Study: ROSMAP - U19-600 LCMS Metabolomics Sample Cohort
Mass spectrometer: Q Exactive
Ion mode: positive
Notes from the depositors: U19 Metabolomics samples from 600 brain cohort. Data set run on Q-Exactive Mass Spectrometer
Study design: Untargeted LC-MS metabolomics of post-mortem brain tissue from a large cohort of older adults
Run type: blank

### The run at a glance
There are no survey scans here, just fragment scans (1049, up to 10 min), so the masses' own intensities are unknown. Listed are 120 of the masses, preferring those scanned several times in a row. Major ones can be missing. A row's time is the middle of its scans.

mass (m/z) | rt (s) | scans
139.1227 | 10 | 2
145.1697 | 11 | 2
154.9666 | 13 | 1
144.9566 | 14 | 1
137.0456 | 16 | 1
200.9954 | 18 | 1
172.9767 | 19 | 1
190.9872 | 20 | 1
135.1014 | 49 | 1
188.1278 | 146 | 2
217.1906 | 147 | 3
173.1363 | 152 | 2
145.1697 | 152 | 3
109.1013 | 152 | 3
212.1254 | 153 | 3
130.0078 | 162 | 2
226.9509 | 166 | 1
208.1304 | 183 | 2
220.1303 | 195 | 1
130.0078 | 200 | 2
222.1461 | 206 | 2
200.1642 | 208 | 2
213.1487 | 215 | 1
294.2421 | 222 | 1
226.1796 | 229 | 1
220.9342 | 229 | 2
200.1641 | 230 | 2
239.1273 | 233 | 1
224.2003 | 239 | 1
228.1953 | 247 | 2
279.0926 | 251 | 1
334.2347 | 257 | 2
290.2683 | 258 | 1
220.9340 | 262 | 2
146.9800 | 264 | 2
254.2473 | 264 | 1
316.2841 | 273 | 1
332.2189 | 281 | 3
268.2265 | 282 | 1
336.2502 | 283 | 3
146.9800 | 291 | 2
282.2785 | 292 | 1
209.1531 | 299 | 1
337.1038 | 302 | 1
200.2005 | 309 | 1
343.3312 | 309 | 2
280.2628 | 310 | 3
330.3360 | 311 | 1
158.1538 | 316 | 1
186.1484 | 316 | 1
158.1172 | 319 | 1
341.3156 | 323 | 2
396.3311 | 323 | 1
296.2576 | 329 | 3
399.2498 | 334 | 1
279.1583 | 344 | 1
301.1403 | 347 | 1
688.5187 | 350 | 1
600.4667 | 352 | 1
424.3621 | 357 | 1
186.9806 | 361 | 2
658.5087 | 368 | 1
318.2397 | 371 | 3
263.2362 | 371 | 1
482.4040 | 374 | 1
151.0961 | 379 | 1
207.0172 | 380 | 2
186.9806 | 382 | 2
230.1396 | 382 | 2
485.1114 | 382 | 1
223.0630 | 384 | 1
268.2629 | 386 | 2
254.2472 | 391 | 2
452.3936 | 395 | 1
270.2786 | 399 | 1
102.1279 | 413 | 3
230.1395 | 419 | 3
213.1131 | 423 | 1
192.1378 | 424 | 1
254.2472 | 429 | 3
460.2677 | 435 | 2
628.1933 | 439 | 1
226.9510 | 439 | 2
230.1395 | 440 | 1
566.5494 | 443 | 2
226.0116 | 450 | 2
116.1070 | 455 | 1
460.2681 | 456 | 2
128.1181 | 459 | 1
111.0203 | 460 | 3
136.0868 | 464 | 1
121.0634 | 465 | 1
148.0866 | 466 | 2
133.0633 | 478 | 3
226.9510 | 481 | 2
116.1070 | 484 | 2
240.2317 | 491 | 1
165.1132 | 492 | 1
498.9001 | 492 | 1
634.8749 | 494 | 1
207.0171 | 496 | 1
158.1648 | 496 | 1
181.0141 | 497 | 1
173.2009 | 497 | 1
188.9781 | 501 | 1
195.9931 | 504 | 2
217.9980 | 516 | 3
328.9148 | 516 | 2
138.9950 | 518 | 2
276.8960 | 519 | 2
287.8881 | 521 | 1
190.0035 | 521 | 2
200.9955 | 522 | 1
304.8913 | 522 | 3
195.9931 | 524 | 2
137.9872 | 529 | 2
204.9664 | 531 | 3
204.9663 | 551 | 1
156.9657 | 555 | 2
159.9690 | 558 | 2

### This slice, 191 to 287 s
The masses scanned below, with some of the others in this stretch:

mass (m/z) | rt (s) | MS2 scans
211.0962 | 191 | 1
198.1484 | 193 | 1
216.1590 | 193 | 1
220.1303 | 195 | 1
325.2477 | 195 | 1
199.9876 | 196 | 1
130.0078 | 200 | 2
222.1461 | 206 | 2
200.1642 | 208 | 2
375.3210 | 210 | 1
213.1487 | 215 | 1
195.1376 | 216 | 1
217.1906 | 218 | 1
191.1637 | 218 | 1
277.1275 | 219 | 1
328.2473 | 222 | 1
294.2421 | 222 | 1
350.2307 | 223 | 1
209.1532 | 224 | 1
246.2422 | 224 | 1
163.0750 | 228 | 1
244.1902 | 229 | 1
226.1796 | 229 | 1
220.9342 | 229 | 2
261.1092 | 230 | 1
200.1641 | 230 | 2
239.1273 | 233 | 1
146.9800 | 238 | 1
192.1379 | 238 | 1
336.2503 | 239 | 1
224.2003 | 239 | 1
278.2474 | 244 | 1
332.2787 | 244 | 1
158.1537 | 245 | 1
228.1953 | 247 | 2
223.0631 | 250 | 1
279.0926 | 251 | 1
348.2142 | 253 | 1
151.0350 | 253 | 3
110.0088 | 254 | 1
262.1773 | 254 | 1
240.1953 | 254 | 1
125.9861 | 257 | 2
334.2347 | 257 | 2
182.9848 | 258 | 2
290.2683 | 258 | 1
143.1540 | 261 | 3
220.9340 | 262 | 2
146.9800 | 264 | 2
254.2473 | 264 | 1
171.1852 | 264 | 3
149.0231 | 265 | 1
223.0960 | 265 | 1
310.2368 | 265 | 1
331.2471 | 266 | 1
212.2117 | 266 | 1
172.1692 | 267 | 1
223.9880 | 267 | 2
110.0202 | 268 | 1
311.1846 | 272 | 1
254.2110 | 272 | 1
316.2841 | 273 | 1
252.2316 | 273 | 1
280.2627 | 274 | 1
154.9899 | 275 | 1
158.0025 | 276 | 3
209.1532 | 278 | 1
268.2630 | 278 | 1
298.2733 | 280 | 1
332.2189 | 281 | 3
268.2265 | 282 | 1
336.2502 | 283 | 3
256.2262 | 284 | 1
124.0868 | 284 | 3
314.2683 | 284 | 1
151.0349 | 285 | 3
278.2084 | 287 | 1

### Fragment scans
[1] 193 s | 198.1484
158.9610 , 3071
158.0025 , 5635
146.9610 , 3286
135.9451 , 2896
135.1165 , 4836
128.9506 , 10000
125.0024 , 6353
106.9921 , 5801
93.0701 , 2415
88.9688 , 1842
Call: Best ion formula, uncertain: C11H20NO2+. This scan alone may not settle the call. Some main peaks are unassigned, so the spectrum may be mixed.

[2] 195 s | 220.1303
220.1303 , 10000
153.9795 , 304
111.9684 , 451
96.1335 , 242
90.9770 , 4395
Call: Reads as inorganic or metal-containing ion. This scan alone may not settle the call. Estimated probability 0.78.

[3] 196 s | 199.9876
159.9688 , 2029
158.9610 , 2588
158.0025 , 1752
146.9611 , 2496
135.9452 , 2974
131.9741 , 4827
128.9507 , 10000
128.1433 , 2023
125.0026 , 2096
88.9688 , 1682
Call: Reads as inorganic or metal-containing ion. Estimated probability 0.80.

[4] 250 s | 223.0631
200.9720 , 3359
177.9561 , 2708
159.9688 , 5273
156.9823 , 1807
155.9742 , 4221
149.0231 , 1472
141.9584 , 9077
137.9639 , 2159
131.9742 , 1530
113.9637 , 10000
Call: Reads as inorganic or metal-containing ion. Estimated probability 0.80.

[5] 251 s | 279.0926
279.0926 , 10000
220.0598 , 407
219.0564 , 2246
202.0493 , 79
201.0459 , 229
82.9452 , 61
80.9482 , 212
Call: Best ion formula, uncertain: C18H16OP+.

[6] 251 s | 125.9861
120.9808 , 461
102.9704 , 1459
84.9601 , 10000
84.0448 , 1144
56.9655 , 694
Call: Likely calcium adduct ion: CaC3H4NO2+. Estimated probability 0.65.

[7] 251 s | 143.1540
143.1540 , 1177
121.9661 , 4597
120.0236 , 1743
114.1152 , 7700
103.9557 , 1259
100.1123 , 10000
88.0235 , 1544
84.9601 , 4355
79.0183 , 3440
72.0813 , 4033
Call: Ion C8H19N2+, likely [M+H]+ of C8H18N2; structure open. Estimated probability 0.73.
Fragment ions: 72.0813: C4H10N+ (loss of C4H9N) | 100.1123: C6H14N+ (loss of C2H5N) | 143.1540: precursor

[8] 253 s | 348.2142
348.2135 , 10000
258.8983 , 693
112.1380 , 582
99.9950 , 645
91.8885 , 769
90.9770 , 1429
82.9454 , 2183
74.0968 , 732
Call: Best ion formula, uncertain: C18H31NNaO4+. This scan alone may not settle the call.

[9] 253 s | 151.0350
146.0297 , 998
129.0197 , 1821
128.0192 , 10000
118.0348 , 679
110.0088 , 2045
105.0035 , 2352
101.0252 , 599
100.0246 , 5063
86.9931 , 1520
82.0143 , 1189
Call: Likely magnesium adduct ion: MgC5H7N2O2+. Estimated probability 0.79.

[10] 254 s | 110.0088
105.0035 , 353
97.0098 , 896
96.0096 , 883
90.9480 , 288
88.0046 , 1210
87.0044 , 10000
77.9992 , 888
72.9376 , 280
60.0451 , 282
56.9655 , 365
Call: Likely magnesium adduct ion: MgC3H4NO2+. Estimated probability 0.94.

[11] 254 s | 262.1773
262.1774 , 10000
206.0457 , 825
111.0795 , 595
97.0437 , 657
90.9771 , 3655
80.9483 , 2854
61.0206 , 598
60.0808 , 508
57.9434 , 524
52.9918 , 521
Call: Reads as inorganic or metal-containing ion. This scan alone may not settle the call. Estimated probability 0.78.

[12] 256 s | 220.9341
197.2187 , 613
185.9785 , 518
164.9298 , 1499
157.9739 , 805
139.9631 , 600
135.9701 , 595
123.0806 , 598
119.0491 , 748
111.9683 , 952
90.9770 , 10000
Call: Reads as inorganic or metal-containing ion. Estimated probability 0.80.

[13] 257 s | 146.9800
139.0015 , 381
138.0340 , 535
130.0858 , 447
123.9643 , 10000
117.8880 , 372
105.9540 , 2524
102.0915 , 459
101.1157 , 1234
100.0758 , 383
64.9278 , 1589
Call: Reads as inorganic or metal-containing ion. Estimated probability 0.80.

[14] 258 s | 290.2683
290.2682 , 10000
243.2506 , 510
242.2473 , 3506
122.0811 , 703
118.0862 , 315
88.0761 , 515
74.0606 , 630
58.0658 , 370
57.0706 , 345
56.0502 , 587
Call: Ion C16H36NO3+, likely [M+H]+ of C16H35NO3; structure open. Estimated probability 0.90. Class: Organonitrogen compounds.
Possible structures for C16H35NO3 [M+H]+ (probability): N,N-bis(2-hydroxyethyl)dodecan-1-amine oxide, CCCCCCCCCCCC[N+]([O-])(CCO)CCO (0.49) | other (0.51)
Fragment ions: 56.0502: C3H6N+ | 57.0706: C4H9+ | 58.0658: C3H8N+ | 74.0606: C3H8NO+ | 88.0761: C4H10NO+ | 118.0862: C5H12NO2+ (loss of C11H24O) | 122.0811: C4H12NO3+ (loss of C12H24) | 242.2473: C15H32NO+ (loss of CH4O2) | 290.2682: precursor

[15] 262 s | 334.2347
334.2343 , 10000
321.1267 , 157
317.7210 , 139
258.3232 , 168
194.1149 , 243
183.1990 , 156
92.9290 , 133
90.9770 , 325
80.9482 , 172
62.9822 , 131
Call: Elutes with scan 14, and the two masses fit one molecule, C16H35NO3, as [M+H]+ there and [M+2Na-H]+ here. From this scan alone: Best ion formula, uncertain: C18H33NNaO3+. This scan alone may not settle the call.

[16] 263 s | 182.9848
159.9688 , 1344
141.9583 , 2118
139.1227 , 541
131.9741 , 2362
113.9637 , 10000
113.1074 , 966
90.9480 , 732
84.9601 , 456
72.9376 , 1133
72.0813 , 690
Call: Reads as inorganic or metal-containing ion. Estimated probability 0.80.

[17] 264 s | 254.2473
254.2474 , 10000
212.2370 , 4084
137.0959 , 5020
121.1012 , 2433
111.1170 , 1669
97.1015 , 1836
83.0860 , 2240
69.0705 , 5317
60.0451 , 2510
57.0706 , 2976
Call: Ion C16H32NO+, likely [M+H]+ of C16H31NO; structure open. Estimated probability 0.87.
Possible structures for C16H31NO [M+H]+ (probability): N-[(E)-tetradec-2-enyl]acetamide, CCCCCCCCCCCC=CCNC(C)=O (0.22) | other (0.78)
Fragment ions: 57.0706: C4H9+ (loss of C12H23NO) | 60.0451: C2H6NO+ (loss of C14H26) | 69.0705: C5H9+ (loss of C11H23NO) | 83.0860: C6H11+ (loss of C10H21NO) | 97.1015: C7H13+ (loss of C9H19NO) | 111.1170: C8H15+ (loss of C8H17NO) | 121.1012: C9H13+ | 137.0959: C9H13O+ | 212.2370: C14H30N+ (loss of C2H2O) | 254.2474: precursor

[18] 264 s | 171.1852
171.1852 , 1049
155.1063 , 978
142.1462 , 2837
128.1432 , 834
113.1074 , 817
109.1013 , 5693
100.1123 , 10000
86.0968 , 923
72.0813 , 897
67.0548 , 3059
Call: Ion C10H23N2+, likely [M+H]+ of C10H22N2; structure open. Estimated probability 0.85.
Fragment ions: 67.0548: C5H7+ | 72.0813: C4H10N+ (loss of C6H13N) | 86.0968: C5H12N+ (loss of C5H11N) | 100.1123: C6H14N+ (loss of C4H9N) | 113.1074: C6H13N2+ (loss of C4H10) | 128.1432: C8H18N+ (loss of C2H5N) | 171.1852: precursor

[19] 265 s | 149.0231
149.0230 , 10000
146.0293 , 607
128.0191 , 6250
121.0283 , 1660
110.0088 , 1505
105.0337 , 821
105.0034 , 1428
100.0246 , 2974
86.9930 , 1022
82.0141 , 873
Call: Composition C8H5O3+; not identified further. Possibly formed in the source.

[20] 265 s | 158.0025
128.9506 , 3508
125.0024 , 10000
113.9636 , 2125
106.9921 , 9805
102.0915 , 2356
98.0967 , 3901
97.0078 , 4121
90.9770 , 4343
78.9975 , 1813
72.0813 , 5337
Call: Unassigned.

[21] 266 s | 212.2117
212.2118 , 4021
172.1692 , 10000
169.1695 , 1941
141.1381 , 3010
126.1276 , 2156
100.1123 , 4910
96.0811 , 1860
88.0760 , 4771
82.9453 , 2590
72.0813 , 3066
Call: Composition C12H26N3+; not identified further. This ion alone may not settle the call. Estimated probability 0.93.
Fragment ions: 72.0813: C4H10N+ (loss of C8H16N2) | 96.0811: C6H10N+ (loss of C6H16N2) | 100.1123: C6H14N+ (loss of C6H12N2) | 126.1276: C8H16N+ (loss of C4H10N2) | 141.1381: C8H17N2+ (loss of C4H9N) | 169.1695: C10H21N2+ (loss of C2H5N) | 212.2118: precursor

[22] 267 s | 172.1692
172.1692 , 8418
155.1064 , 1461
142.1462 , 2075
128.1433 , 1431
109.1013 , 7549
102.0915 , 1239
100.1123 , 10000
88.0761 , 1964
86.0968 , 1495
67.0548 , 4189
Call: Ion C10H22NO+, likely [M+H]+ of C10H21NO; structure open. Estimated probability 0.81.
Fragment ions: 67.0548: C5H7+ | 86.0968: C5H12N+ (loss of C5H10O) | 88.0761: C4H10NO+ (loss of C6H12) | 100.1123: C6H14N+ (loss of C4H8O) | 102.0915: C5H12NO+ (loss of C5H10) | 109.1013: C8H13+ | 128.1433: C8H18N+ (loss of C2H4O) | 172.1692: precursor

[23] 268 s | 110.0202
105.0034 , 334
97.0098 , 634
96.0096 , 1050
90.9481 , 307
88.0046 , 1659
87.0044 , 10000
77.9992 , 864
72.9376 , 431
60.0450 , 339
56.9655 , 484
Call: Reads as inorganic or metal-containing ion. This scan alone may not settle the call. Estimated probability 0.89.

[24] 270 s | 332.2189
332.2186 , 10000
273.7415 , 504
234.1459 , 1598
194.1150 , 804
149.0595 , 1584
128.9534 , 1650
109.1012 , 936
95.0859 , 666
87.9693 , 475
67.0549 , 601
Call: Best ion formula, uncertain: C18H31NNaO3+. This scan alone may not settle the call. Estimated probability 0.76.
Fragment ions: 67.0549: C5H7+ | 95.0859: C7H11+ | 109.1012: C8H13+ | 149.0595: C9H9O2+ | 194.1150: C9H17NNaO2+ (loss of C9H14O) | 234.1459: C12H21NNaO2+ (loss of C6H10O) | 332.2186: precursor

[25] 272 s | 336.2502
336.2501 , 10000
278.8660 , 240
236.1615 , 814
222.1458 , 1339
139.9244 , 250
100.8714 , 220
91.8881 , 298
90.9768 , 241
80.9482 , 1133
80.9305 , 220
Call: Best ion formula, uncertain: C18H35NNaO3+. This scan alone may not settle the call.

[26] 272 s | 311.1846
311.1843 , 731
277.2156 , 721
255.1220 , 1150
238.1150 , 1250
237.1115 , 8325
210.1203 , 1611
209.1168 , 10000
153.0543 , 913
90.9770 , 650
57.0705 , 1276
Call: Ion C17H27O5+, likely [M+H]+ of C17H26O5; structure open. Estimated probability 0.79.
Fragment ions: 57.0705: C4H9+ | 153.0543: C8H9O3+ (loss of C9H18O2) | 209.1168: C12H17O3+ (loss of C5H10O2) | 237.1115: C13H17O4+ (loss of C4H10O) | 255.1220: C13H19O5+ (loss of C4H8) | 311.1843: precursor

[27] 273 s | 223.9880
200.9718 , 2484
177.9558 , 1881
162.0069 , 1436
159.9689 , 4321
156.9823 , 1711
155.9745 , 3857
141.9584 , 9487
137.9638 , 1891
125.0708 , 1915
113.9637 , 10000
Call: Reads as inorganic or metal-containing ion. Estimated probability 0.80.

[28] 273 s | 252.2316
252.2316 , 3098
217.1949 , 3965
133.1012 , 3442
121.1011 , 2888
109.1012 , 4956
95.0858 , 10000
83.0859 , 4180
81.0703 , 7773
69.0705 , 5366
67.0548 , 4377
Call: Tentatively the lipid FA 16:2 amide (C16H29NO, [M+H]+). Estimated probability 0.54.
Fragment ions: 67.0548: C5H7+ (loss of C11H23NO) | 69.0705: C5H9+ (loss of C11H21NO) | 81.0703: C6H9+ (loss of C10H21NO) | 83.0859: C6H11+ (loss of C10H19NO) | 95.0858: C7H11+ (loss of C9H19NO) | 109.1012: C8H13+ (loss of C8H17NO) | 121.1011: C9H13+ (loss of C7H17NO) | 133.1012: C10H13+ | 217.1949: C16H25+ (loss of H2O + NH3) | 252.2316: precursor

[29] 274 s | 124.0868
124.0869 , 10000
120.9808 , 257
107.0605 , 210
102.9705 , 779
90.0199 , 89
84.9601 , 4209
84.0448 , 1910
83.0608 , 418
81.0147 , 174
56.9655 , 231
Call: Best ion formula, uncertain: C6H10N3+. This spectrum alone may not be enough to confirm it.

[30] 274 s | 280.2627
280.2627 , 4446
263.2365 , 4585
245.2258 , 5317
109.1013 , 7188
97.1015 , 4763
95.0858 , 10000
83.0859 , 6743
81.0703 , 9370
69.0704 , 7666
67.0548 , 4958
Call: Tentatively the lipid FA 18:2 amide (C18H33NO, [M+H]+). Estimated probability 0.66.
Fragment ions: 67.0548: C5H7+ | 69.0704: C5H9+ | 81.0703: C6H9+ (loss of C12H25NO) | 83.0859: C6H11+ (loss of C12H23NO) | 95.0858: C7H11+ (loss of C11H23NO) | 97.1015: C7H13+ (loss of C11H21NO) | 109.1013: C8H13+ (loss of C10H21NO) | 245.2258: C18H29+ (loss of H2O + NH3) | 263.2365: C18H31O+ (loss of NH3) | 280.2627: precursor

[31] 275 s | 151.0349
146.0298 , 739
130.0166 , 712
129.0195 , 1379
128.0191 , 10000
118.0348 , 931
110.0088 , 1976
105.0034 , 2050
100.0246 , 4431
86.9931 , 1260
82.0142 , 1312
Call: Likely magnesium adduct ion: MgC5H7N2O2+. Estimated probability 0.79.

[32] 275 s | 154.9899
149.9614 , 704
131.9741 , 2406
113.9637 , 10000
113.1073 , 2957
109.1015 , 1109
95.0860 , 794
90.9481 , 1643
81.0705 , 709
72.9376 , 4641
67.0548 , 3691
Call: Likely iron adduct ion: FeC4H7N2O+. Estimated probability 0.94.

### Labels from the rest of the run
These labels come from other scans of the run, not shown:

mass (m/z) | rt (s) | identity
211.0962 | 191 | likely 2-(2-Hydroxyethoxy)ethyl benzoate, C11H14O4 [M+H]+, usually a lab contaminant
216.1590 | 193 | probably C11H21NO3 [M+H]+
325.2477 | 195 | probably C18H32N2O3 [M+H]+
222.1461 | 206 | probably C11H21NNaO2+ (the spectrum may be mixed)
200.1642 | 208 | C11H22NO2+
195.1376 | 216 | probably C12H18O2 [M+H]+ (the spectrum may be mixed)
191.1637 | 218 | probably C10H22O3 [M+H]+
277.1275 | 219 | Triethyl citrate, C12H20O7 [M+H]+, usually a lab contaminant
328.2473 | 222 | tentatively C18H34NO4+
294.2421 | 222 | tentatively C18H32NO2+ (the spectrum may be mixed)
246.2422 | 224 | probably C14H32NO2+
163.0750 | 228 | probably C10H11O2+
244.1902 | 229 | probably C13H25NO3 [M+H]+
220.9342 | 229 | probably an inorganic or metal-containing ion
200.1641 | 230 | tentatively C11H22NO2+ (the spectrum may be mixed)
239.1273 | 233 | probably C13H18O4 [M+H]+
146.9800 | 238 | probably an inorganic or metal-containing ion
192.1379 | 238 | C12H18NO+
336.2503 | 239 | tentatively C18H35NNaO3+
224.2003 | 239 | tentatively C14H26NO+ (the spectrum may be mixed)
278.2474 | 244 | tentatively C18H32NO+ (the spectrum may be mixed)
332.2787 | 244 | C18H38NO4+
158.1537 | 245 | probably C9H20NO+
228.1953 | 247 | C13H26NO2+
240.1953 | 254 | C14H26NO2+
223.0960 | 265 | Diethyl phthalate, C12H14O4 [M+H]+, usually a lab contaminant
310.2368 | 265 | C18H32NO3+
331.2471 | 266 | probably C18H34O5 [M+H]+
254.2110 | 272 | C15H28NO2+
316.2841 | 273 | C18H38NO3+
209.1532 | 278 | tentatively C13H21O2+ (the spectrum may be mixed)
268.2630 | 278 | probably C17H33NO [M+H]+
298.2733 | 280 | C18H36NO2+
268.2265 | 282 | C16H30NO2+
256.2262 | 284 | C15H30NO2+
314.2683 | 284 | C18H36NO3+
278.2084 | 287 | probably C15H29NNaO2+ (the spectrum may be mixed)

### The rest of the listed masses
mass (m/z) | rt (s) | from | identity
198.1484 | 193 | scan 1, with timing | probably [M+H-H2O]+ of the molecule that gives 216.1590 (C11H21NO3)
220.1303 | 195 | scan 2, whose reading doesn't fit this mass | unknown
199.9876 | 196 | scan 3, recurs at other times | probably an inorganic or metal-containing ion (perhaps background, or a peak's tail)
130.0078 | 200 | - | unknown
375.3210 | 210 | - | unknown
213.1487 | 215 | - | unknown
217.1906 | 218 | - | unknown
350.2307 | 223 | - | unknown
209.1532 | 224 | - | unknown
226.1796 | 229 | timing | probably [M+H-H2O]+ of the molecule that gives 244.1902 (C13H25NO3)
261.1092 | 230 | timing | probably [M+Na]+ of the molecule that gives 239.1273 (C13H18O4)
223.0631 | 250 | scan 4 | probably an inorganic or metal-containing ion
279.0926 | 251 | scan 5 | tentatively C18H16OP+
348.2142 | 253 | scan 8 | tentatively C18H31NNaO4+
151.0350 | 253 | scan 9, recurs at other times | probably a magnesium adduct ion (perhaps background, or a peak's tail)
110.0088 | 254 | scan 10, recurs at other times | probably a magnesium adduct ion (perhaps background, or a peak's tail)
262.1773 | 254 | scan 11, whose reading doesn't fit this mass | unknown
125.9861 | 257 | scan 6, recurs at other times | probably a calcium adduct ion (perhaps background, or a peak's tail)
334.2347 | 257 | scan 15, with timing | tentatively C18H33NNaO3+, though it may just be [M+2Na-H]+ of the molecule that gives 290.2683 (C16H35NO3)
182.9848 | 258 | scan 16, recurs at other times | probably an inorganic or metal-containing ion (perhaps background, or a peak's tail)
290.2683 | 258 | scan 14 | probably C16H35NO3 [M+H]+
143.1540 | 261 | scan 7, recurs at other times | probably C8H18N2 [M+H]+ (perhaps background, or a peak's tail)
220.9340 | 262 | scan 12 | probably an inorganic or metal-containing ion
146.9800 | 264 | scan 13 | probably an inorganic or metal-containing ion
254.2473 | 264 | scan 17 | probably C16H31NO [M+H]+
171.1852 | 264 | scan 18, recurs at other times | probably C10H22N2 [M+H]+ (perhaps background, or a peak's tail)
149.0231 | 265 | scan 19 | probably C8H5O3+
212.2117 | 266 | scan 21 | probably C12H26N3+
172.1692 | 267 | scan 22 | probably C10H21NO [M+H]+
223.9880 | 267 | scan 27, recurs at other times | probably an inorganic or metal-containing ion (perhaps background, or a peak's tail)
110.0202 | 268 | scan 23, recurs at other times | probably an inorganic or metal-containing ion (perhaps background, or a peak's tail)
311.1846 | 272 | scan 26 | probably C17H26O5 [M+H]+
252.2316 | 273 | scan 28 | tentatively FA 16:2 amide, C16H29NO [M+H]+
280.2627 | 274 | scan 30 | tentatively FA 18:2 amide, C18H33NO [M+H]+
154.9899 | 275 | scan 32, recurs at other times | probably an iron adduct ion (perhaps background, or a peak's tail)
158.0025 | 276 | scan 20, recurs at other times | unknown (perhaps background, or a peak's tail)
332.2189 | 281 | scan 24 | tentatively C18H31NNaO3+
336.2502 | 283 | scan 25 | tentatively C18H35NNaO3+
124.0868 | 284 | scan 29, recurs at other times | tentatively C6H10N3+ (perhaps background, or a peak's tail)
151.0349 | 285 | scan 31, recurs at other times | probably a magnesium adduct ion (perhaps background, or a peak's tail)

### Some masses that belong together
- At 193 s, 2 masses probably come from one molecule, C11H21NO3: 216.1590 [M+H]+ and 198.1484 [M+H-H2O]+.
- At 229 s, 2 masses probably come from one molecule, C13H25NO3: 244.1902 [M+H]+ and 226.1796 [M+H-H2O]+.
- At 233 s, 2 masses probably come from one molecule, C13H18O4: 239.1273 [M+H]+ and 261.1092 [M+Na]+.